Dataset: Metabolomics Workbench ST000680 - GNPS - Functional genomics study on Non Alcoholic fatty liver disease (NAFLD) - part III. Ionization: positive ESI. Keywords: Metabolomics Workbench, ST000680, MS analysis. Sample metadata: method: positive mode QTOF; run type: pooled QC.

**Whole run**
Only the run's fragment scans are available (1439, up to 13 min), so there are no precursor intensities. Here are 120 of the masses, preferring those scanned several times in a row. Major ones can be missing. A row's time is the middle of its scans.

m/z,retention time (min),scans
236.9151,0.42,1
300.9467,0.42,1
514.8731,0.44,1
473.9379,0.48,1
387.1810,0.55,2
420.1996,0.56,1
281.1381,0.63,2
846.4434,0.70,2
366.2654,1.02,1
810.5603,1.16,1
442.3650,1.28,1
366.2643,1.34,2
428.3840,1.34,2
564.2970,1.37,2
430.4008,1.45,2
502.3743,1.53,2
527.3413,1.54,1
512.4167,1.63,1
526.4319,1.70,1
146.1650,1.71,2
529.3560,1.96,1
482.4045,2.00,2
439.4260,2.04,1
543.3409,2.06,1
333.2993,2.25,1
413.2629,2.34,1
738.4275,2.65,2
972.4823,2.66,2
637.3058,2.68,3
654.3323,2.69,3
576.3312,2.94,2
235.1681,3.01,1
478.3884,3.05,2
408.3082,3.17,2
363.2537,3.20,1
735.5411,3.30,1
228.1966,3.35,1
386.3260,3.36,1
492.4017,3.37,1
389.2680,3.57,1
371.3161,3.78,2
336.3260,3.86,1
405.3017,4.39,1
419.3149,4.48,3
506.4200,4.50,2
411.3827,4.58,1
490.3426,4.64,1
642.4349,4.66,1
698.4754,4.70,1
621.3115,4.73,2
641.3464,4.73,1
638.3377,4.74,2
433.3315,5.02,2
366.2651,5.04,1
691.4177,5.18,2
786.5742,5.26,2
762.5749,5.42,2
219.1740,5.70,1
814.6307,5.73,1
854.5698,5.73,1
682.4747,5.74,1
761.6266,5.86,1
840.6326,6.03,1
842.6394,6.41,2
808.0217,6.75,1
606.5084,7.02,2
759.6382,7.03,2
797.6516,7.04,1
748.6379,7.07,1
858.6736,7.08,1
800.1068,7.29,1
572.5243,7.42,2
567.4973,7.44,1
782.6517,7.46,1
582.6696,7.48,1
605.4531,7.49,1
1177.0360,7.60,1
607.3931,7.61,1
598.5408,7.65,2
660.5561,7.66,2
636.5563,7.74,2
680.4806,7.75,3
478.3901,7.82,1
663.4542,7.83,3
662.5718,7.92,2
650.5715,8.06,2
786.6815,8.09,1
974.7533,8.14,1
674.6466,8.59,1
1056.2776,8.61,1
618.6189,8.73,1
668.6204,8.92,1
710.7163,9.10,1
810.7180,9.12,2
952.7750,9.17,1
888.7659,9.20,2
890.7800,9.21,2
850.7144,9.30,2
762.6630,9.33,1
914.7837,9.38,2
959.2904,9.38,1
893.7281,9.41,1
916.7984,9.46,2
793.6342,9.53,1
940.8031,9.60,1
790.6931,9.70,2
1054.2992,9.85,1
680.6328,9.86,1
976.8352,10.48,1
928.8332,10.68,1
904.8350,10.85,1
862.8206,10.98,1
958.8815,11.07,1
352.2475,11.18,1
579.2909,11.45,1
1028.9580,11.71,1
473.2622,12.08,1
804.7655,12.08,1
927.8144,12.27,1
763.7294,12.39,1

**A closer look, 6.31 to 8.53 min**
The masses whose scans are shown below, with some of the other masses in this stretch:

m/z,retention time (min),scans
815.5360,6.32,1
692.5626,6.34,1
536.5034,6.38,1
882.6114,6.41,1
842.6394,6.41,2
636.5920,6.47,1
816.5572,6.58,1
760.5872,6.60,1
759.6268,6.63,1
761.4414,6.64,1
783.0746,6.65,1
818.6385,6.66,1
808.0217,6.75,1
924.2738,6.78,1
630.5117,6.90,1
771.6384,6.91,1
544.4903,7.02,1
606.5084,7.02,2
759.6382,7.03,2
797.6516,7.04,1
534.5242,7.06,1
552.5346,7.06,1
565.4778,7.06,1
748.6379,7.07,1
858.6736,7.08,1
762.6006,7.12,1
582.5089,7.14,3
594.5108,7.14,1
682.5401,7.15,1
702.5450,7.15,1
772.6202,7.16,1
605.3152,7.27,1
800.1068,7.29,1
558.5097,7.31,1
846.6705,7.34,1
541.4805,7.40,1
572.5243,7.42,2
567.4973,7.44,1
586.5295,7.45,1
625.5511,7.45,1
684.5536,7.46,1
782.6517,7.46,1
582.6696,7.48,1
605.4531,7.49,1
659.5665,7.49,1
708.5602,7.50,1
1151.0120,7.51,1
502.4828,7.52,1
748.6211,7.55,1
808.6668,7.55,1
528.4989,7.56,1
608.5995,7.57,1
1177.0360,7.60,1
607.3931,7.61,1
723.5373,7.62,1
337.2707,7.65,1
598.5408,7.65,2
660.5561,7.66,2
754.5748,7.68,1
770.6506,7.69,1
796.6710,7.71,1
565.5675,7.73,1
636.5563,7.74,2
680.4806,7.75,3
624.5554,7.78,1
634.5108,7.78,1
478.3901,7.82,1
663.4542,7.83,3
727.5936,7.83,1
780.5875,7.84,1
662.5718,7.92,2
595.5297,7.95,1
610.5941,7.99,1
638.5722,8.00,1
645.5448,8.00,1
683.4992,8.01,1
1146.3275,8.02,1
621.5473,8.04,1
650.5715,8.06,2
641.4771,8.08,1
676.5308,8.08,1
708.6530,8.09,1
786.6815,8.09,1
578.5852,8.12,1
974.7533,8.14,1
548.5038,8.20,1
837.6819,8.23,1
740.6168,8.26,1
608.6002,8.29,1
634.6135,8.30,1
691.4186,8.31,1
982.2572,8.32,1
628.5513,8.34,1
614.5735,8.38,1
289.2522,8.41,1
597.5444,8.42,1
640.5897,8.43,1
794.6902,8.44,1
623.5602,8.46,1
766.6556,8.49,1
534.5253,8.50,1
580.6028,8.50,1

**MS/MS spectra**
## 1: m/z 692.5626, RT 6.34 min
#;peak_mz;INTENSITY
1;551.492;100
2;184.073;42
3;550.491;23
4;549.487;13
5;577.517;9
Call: Ranked ion formulas (unconfirmed): C38H79NO7P+ 0.25.

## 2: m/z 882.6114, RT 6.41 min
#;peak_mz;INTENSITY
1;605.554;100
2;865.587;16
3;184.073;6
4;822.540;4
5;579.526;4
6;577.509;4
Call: Tentative composition C45H89NO13P+. This scan alone may not settle the call.
Peak assignments: 184.073 = C5H15NO4P+

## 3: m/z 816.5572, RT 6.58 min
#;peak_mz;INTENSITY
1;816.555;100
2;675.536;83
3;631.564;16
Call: Tentative composition C47H79NO8P+. Likely class: Glycerophospholipids.
Peak assignments: 631.564 = C41H75O4+; 675.536 = C45H71O4+; 816.555 = precursor

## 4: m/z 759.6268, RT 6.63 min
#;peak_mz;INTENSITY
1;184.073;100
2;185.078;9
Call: A weak lead: SM 38:2;O2, C43H85N2O6P, [M+H]+. The selected precursor is its M+2 isotope peak.

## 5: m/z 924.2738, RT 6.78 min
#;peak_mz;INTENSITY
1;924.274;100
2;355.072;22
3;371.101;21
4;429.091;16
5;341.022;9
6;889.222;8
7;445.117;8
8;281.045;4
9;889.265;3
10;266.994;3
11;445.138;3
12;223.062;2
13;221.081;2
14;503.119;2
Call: Reads as siloxane background ion.

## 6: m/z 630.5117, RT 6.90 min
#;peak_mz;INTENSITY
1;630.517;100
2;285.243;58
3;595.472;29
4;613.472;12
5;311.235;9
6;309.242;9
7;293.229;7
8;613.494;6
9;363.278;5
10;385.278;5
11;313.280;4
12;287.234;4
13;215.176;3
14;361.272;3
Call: Losses from the precursor: H2O + NH3 to 595.472. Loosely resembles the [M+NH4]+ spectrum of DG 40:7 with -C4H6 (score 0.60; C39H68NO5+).

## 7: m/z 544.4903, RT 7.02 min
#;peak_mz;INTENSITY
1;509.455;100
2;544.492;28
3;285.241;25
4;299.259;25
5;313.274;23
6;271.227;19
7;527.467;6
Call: Tentative composition C32H66NO5+.
Peak assignments: 271.227 = C16H31O3+; 285.241 = C17H33O3+; 299.259 = C18H35O3+; 313.274 = C19H37O3+; 509.455 = C32H61O4+ loss of H2O + NH3; 527.467 = C32H63O5+ loss of NH3; 544.492 = precursor

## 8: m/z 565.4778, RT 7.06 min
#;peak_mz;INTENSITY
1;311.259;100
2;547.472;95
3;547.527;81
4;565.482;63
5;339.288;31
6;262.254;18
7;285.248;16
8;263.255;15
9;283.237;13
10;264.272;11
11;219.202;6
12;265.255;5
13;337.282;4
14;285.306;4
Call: C35H65O5+; most likely C35H64O5 as [M+H]+. No structure assigned. Likely class: Glycerolipids.
Peak assignments: 311.259 = C19H35O3+; 339.288 = C21H39O3+; 547.472 = C35H63O4+ loss of H2O; 565.482 = precursor

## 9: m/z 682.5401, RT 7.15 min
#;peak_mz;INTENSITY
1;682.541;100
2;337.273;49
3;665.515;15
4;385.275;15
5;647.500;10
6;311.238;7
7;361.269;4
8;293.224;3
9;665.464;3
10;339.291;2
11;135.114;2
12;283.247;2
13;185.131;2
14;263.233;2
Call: Tentative composition C43H72NO5+.
Peak assignments: 293.224 = C22H29+; 311.238 = C22H31O+; 337.273 = C21H37O3+; 385.275 = C25H37O3+; 647.500 = C43H67O4+ loss of H2O + NH3; 665.515 = C43H69O5+ loss of NH3; 682.541 = precursor

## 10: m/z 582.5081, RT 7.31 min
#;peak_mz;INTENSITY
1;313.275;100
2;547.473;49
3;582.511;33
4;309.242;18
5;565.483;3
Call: This mass peaks at the same time as that of scan 8, and together they fit one molecule, C35H64O5, as [M+H]+ there and [M+NH4]+ here. Level 3: DG 16:0_16:2 | C35H64O5 | [M+NH4]+. Double-bond positions are not determined.
Peak assignments: 309.242 = C19H33O3+; 313.275 = C19H37O3+; 547.473 = C35H63O4+ loss of H2O + NH3; 582.511 = precursor

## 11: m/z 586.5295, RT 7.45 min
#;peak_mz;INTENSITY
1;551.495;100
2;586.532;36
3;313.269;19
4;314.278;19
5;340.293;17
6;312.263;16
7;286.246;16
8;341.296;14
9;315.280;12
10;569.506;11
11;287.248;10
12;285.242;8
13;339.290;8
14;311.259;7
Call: Ranked ion formulas (unconfirmed): C37H68N3O2+ 0.80. Under C37H68N3O2+: assigned ions: 569.506 C37H65N2O2+, 551.495 C37H63N2O+, 341.296 C23H37N2+, 340.293 C19H38N3O2+, 315.280 C21H35N2+, 314.278 C17H36N3O2+, 312.263 C17H34N3O2+, 287.248 C19H31N2+.

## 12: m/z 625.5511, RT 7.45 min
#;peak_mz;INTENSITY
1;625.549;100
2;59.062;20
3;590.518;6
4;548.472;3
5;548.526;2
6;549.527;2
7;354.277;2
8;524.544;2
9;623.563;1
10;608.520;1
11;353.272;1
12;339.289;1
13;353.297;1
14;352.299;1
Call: Composition C37H73N2O5+; not identified further. Another ion of the same compound would help confirm this.

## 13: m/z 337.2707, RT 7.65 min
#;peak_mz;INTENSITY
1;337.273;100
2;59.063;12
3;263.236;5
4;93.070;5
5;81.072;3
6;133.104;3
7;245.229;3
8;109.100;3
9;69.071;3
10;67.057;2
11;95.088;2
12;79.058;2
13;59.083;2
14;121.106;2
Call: Small ions: 93.070 C7H9+, 69.071 C5H9+.

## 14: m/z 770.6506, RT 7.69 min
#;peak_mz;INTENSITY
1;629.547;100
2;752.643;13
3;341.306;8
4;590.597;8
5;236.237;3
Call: Composition C45H88NO8+; not identified further.

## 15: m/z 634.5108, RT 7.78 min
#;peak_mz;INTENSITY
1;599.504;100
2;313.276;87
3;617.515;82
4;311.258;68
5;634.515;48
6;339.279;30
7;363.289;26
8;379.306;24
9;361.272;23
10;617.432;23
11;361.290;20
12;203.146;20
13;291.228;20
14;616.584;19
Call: Not annotated.

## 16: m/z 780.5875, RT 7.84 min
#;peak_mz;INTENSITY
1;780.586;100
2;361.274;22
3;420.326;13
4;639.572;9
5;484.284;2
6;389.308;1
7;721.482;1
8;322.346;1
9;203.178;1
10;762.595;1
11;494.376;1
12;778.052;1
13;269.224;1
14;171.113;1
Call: C45H83NO7P+; most likely C45H82NO7P as [M+H]+. No structure assigned. Likely class: Glycerophospholipids.
Peak assignments: 203.178 = C15H23+; 322.346 = C22H44N+; 361.274 = C23H37O3+; 484.284 = C25H43NO6P+; 639.572 = C43H75O3+; 780.586 = precursor

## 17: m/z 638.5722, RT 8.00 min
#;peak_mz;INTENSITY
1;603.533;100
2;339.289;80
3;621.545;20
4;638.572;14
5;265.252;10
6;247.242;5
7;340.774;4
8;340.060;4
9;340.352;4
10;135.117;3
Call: DG 18:1_18:1, C39H72O5, [M+NH4]+; diacylglycerol by its class-specific fragments.
Peak assignments: 247.242 = C18H31+; 265.252 = C18H33O+; 339.289 = C21H39O3+; 603.533 = C39H71O4+ loss of H2O + NH3; 621.545 = C39H73O5+ loss of NH3; 638.572 = precursor

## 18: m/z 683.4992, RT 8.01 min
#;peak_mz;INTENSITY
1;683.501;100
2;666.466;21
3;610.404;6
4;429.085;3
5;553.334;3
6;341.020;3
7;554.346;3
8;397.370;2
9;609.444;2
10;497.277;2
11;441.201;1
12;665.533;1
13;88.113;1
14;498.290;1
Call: Tentative composition C41H72KO5+. Another ion of the same compound would help confirm this.

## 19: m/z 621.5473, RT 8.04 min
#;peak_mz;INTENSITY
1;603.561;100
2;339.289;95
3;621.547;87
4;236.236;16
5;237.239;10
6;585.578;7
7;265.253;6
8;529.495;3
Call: Elutes with scan 17, and the two masses fit one molecule, C39H72O5, as [M+NH4]+ there and [M+H]+ here. The ion is then C39H73O5+.

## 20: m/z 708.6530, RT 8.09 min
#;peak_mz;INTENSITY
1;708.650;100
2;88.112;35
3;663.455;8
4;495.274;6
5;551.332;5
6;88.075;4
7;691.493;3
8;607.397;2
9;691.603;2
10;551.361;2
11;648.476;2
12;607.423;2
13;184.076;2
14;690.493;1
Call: Small ions: 88.112 C5H14N+, 88.075 C4H10NO+. Ranked ion formulas (unconfirmed): C44H86NO5+ 0.15.

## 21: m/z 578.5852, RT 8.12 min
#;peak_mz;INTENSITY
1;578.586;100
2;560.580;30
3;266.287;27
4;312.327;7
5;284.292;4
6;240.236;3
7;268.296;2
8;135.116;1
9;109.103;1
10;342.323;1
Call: C38H76NO2+; most likely C38H75NO2 as [M+H]+. No structure assigned. This scan alone may not settle the call.
Peak assignments: 135.116 = C10H15+; 312.327 = C20H42NO+; 560.580 = C38H74NO+ loss of H2O; 578.586 = precursor

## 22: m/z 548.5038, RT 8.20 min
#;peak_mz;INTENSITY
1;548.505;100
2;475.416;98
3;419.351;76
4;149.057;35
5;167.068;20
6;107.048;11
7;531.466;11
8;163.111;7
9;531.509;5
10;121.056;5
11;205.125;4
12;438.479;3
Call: [M+NH4]+ of C35H62O3; probably Irganox 1076, CCCCCCCCCCCCCCCCCCOC(=O)CCc1cc(C(C)(C)C)c(O)c(C(C)(C)C)c1 or a near isomer. Likely class: Fatty Acyls.
Peak assignments: 107.048 = C7H7O+; 163.111 = C11H15O+; 419.351 = C27H47O3+; 475.416 = C31H55O3+ loss of C4H11N; 548.505 = precursor

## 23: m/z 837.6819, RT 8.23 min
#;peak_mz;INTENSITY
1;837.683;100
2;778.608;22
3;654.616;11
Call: Lipid SM 42:1;O2 (C47H95N2O6P, [M+Na]+); chains and positions are not fixed.
Peak assignments: 778.608 = C44H86NNaO6P+ loss of C3H9N; 837.683 = precursor

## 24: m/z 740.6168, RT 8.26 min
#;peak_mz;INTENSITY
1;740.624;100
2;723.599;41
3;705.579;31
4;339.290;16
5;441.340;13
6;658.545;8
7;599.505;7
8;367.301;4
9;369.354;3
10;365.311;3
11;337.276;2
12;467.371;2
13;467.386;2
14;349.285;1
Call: Tentative composition C47H82NO5+. This scan alone may not settle the call.
Peak assignments: 339.290 = C21H39O3+; 367.301 = C26H39O+; 369.354 = C27H45+; 467.371 = C28H51O5+; 467.386 = C32H51O2+; 599.505 = C39H67O4+; 658.545 = C41H72NO5+ loss of C6H10; 705.579 = C47H77O4+ loss of H2O + NH3; 740.624 = precursor

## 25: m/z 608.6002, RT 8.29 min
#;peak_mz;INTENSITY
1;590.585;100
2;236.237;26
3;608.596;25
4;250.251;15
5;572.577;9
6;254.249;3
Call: A weak lead: Cer 39:1;O2, C39H77NO3, [M+H]+.
Peak assignments: 236.237 = C16H30N+; 572.577 = C39H74NO+ loss of 2 H2O; 590.585 = C39H76NO2+ loss of H2O; 608.596 = precursor

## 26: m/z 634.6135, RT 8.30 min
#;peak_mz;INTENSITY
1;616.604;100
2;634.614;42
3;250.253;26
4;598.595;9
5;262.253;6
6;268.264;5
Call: C41H80NO3+; most likely C41H79NO3 as [M+H]+. No structure assigned. Likely class: Sphingolipids.
Peak assignments: 250.253 = C17H32N+; 262.253 = C18H32N+; 268.264 = C17H34NO+; 598.595 = C41H76NO+ loss of 2 H2O; 616.604 = C41H78NO2+ loss of H2O; 634.614 = precursor

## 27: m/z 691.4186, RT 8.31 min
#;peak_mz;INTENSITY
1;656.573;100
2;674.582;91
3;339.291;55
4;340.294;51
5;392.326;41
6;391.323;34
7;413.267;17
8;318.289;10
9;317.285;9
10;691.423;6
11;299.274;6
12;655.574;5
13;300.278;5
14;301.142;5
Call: Tentative composition C40H60NaO8+. This scan alone may not settle the call.
Peak assignments: 299.274 = C22H35+; 317.285 = C22H37O+; 339.291 = C21H39O3+; 391.323 = C25H43O3+; 691.423 = precursor

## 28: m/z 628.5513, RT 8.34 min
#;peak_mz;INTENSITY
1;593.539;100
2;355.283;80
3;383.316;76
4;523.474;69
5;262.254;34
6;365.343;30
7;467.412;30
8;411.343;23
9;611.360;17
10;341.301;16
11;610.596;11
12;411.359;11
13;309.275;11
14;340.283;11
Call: Composition C37H74NO6+; not identified further. Likely class: Glycerolipids. This scan alone may not settle the call.
Peak assignments: 262.254 = C18H32N+; 340.283 = C20H38NO3+; 355.283 = C21H39O4+; 365.343 = C24H45O2+; 383.316 = C23H43O4+; 467.412 = C29H55O4+; 523.474 = C33H63O4+

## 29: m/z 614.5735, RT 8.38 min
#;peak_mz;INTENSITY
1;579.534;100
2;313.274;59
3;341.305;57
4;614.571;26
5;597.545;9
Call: Lipid: DG 16:0_18:0 (C37H72O5, [M+NH4]+).
Peak assignments: 313.274 = C19H37O3+; 341.305 = C21H41O3+; 579.534 = C37H71O4+ loss of H2O + NH3; 597.545 = C37H73O5+ loss of NH3; 614.571 = precursor

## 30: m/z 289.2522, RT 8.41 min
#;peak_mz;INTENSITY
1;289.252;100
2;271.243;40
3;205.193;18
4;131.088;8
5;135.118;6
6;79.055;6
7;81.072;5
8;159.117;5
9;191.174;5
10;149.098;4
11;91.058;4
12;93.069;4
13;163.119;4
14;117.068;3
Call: Composition C20H33O+; not identified further. This scan alone may not settle the call.
Peak assignments: 79.055 = C6H7+; 93.069 = C7H9+; 159.117 = C12H15+; 271.243 = C20H31+ loss of H2O; 289.252 = precursor

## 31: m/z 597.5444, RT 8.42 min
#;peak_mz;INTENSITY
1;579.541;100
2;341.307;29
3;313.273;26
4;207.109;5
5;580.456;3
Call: Elutes with scan 29, and together they fit one molecule, C37H72O5, as [M+NH4]+ there and [M+H]+ here. That would make the ion C37H73O5+.

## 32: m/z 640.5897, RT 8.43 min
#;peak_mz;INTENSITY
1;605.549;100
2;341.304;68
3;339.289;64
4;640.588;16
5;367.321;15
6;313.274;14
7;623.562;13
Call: The fragments point to diacylglycerol: DG 18:0_18:1, C39H74O5, [M+NH4]+.
Peak assignments: 313.274 = C19H37O3+; 339.289 = C21H39O3+; 341.304 = C21H41O3+; 367.321 = C23H43O3+; 605.549 = C39H73O4+ loss of H2O + NH3; 623.562 = C39H75O5+ loss of NH3; 640.588 = precursor

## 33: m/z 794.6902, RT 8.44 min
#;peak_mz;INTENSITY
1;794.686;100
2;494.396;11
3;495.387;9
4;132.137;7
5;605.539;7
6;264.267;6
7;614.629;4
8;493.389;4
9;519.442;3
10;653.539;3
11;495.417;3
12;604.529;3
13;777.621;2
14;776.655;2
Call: A weak lead: HexCer 42:1;O2, C48H93NO8, [M+H-H2O]+.
Peak assignments: 132.137 = C7H18NO+; 264.267 = C18H34N+; 493.389 = C30H53O5+; 494.396 = C30H54O5+•; 519.442 = C33H59O4+; 604.529 = C38H70NO4+; 605.539 = C38H71NO4+•; 653.539 = C39H73O7+; 776.655 = C48H88O7+•; 794.686 = precursor

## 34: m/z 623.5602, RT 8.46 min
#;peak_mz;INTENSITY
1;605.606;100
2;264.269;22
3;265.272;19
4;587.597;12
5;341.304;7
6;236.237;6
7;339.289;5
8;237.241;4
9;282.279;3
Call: Comes out with scan 32, and the two masses fit one molecule, C39H74O5, as [M+NH4]+ there and [M+H]+ here. That would make the ion C39H75O5+.

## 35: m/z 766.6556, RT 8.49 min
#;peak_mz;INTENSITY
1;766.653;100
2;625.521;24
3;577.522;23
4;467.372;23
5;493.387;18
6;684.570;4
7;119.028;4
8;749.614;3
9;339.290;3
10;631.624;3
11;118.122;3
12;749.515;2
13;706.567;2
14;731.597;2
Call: Tentative composition C46H88NO7+.
Peak assignments: 339.290 = C21H39O3+; 467.372 = C28H51O5+; 493.387 = C30H53O5+; 577.522 = C37H69O4+; 684.570 = C44H76O5+•; 766.653 = precursor

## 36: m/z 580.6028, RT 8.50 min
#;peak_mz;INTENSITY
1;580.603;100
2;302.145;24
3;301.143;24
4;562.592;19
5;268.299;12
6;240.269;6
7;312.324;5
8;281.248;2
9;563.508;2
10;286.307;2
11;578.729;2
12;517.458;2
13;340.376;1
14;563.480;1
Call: C38H78NO2+; most likely C38H77NO2 as [M+H]+. No structure assigned.

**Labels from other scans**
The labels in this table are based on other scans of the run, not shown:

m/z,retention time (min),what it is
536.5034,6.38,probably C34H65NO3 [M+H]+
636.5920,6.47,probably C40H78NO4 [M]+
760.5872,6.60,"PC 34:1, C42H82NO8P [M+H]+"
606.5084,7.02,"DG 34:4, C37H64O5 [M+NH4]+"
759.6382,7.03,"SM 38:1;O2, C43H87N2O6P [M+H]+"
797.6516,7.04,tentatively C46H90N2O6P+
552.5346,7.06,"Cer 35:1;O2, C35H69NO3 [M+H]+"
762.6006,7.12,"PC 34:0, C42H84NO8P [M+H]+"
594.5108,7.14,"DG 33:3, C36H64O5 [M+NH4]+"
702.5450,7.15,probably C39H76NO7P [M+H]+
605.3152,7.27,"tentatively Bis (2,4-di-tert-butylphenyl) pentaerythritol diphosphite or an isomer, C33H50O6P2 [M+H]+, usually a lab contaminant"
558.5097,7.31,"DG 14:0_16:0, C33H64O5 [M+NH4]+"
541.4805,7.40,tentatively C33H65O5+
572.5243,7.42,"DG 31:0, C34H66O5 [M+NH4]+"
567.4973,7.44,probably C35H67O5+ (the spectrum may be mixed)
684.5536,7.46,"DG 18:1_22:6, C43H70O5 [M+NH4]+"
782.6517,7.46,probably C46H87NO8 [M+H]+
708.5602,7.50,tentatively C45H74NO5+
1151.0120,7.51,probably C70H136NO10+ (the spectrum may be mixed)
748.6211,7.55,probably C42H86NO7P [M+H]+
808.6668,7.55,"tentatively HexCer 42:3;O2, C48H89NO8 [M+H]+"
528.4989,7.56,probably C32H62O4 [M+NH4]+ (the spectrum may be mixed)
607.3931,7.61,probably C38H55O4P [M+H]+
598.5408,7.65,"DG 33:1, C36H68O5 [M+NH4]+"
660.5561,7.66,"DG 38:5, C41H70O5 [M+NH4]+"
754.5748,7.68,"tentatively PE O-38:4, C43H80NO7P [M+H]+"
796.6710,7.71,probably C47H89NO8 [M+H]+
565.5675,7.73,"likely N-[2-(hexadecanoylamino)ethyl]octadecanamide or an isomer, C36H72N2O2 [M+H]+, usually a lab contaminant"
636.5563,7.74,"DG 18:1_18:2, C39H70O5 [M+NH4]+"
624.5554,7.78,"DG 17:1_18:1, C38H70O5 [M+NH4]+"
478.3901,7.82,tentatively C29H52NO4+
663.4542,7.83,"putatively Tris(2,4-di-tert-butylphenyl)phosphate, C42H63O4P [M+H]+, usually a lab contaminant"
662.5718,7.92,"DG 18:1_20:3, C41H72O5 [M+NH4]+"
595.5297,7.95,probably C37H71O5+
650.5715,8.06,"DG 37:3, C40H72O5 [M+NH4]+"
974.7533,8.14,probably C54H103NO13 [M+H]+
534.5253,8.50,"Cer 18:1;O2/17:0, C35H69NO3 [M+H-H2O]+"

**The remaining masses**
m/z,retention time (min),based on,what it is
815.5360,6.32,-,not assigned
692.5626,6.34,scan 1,not assigned
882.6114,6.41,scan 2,tentatively C45H89NO13P+
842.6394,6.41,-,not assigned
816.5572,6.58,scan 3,tentatively C47H79NO8P+
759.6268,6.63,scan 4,perhaps an isotope peak of C43H86N2O6P+
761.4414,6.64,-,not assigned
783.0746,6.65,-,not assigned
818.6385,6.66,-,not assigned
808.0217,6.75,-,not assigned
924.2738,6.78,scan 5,probably a siloxane background ion
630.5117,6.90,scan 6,not assigned
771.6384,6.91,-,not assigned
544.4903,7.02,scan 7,tentatively C32H66NO5+
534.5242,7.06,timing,probably [M+H-H2O]+ of the molecule that gives 552.5346 (Cer 35:1;O2)
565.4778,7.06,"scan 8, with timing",probably [M+H]+ of the molecule that gives 582.5089 (DG 16:0_16:2)
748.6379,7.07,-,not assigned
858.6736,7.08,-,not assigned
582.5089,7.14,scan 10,"DG 16:0_16:2, C35H64O5 [M+NH4]+"
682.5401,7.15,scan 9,tentatively C43H72NO5+
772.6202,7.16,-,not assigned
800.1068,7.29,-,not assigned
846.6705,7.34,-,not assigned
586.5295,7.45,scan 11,not assigned
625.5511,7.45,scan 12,probably C37H73N2O5+
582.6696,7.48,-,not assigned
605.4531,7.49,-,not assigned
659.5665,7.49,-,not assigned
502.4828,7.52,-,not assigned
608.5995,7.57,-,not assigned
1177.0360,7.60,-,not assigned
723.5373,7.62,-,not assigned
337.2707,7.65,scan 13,not assigned
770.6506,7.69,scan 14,probably C45H88NO8+
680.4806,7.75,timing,"probably [M+NH4]+ of the molecule that gives 663.4542 (putatively Tris(2,4-di-tert-butylphenyl)phosphate), usually a lab contaminant"
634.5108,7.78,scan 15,not assigned
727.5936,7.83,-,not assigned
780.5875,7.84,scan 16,probably C45H82NO7P [M+H]+
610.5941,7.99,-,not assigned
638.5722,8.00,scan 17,"DG 18:1_18:1, C39H72O5 [M+NH4]+"
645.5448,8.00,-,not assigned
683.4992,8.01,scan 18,tentatively C41H72KO5+
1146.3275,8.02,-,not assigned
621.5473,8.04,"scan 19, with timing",probably [M+H]+ of the molecule that gives 638.5722 (DG 18:1_18:1)
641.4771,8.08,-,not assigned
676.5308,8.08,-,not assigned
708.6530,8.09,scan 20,not assigned
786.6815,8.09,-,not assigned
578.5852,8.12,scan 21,probably C38H75NO2 [M+H]+
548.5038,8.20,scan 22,"likely Irganox 1076 or an isomer, C35H62O3 [M+NH4]+, usually a lab contaminant"
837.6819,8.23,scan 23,"SM 42:1;O2, C47H95N2O6P [M+Na]+"
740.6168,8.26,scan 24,tentatively C47H82NO5+
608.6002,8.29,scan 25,"tentatively Cer 39:1;O2, C39H77NO3 [M+H]+"
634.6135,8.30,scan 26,probably C41H79NO3 [M+H]+
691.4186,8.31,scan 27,tentatively C40H60NaO8+
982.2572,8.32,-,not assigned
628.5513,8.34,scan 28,probably C37H74NO6+
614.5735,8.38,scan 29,"DG 16:0_18:0, C37H72O5 [M+NH4]+"
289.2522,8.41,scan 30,probably C20H33O+
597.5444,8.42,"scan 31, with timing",probably [M+H]+ of the molecule that gives 614.5735 (DG 16:0_18:0)
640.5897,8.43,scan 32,"DG 18:0_18:1, C39H74O5 [M+NH4]+"
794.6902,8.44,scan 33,"tentatively HexCer 42:1;O2, C48H93NO8 [M+H-H2O]+"
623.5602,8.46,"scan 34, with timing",probably [M+H]+ of the molecule that gives 640.5897 (DG 18:0_18:1)
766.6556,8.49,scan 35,tentatively C46H88NO7+
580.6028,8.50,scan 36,probably C38H77NO2 [M+H]+

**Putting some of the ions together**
- At 7.06 min, 2 masses probably come from one molecule, Cer 35:1;O2 (C35H69NO3): 552.5346 [M+H]+ and 534.5242 [M+H-H2O]+.
- At 7.14 min, 2 masses probably come from one molecule, DG 16:0_16:2 (C35H64O5): 582.5089 [M+NH4]+ and 565.4778 [M+H]+.
- At 7.83 min, 2 masses probably come from one molecule, putatively Tris(2,4-di-tert-butylphenyl)phosphate (C42H63O4P), usually a lab contaminant: 663.4542 [M+H]+ and 680.4806 [M+NH4]+.
- At 8.00 min, 2 masses probably come from one molecule, DG 18:1_18:1 (C39H72O5): 638.5722 [M+NH4]+ and 621.5473 [M+H]+.
- At 8.38 min, 2 masses probably come from one molecule, DG 16:0_18:0 (C37H72O5): 614.5735 [M+NH4]+ and 597.5444 [M+H]+.
- At 8.43 min, 2 masses probably come from one molecule, DG 18:0_18:1 (C39H74O5): 640.5897 [M+NH4]+ and 623.5602 [M+H]+.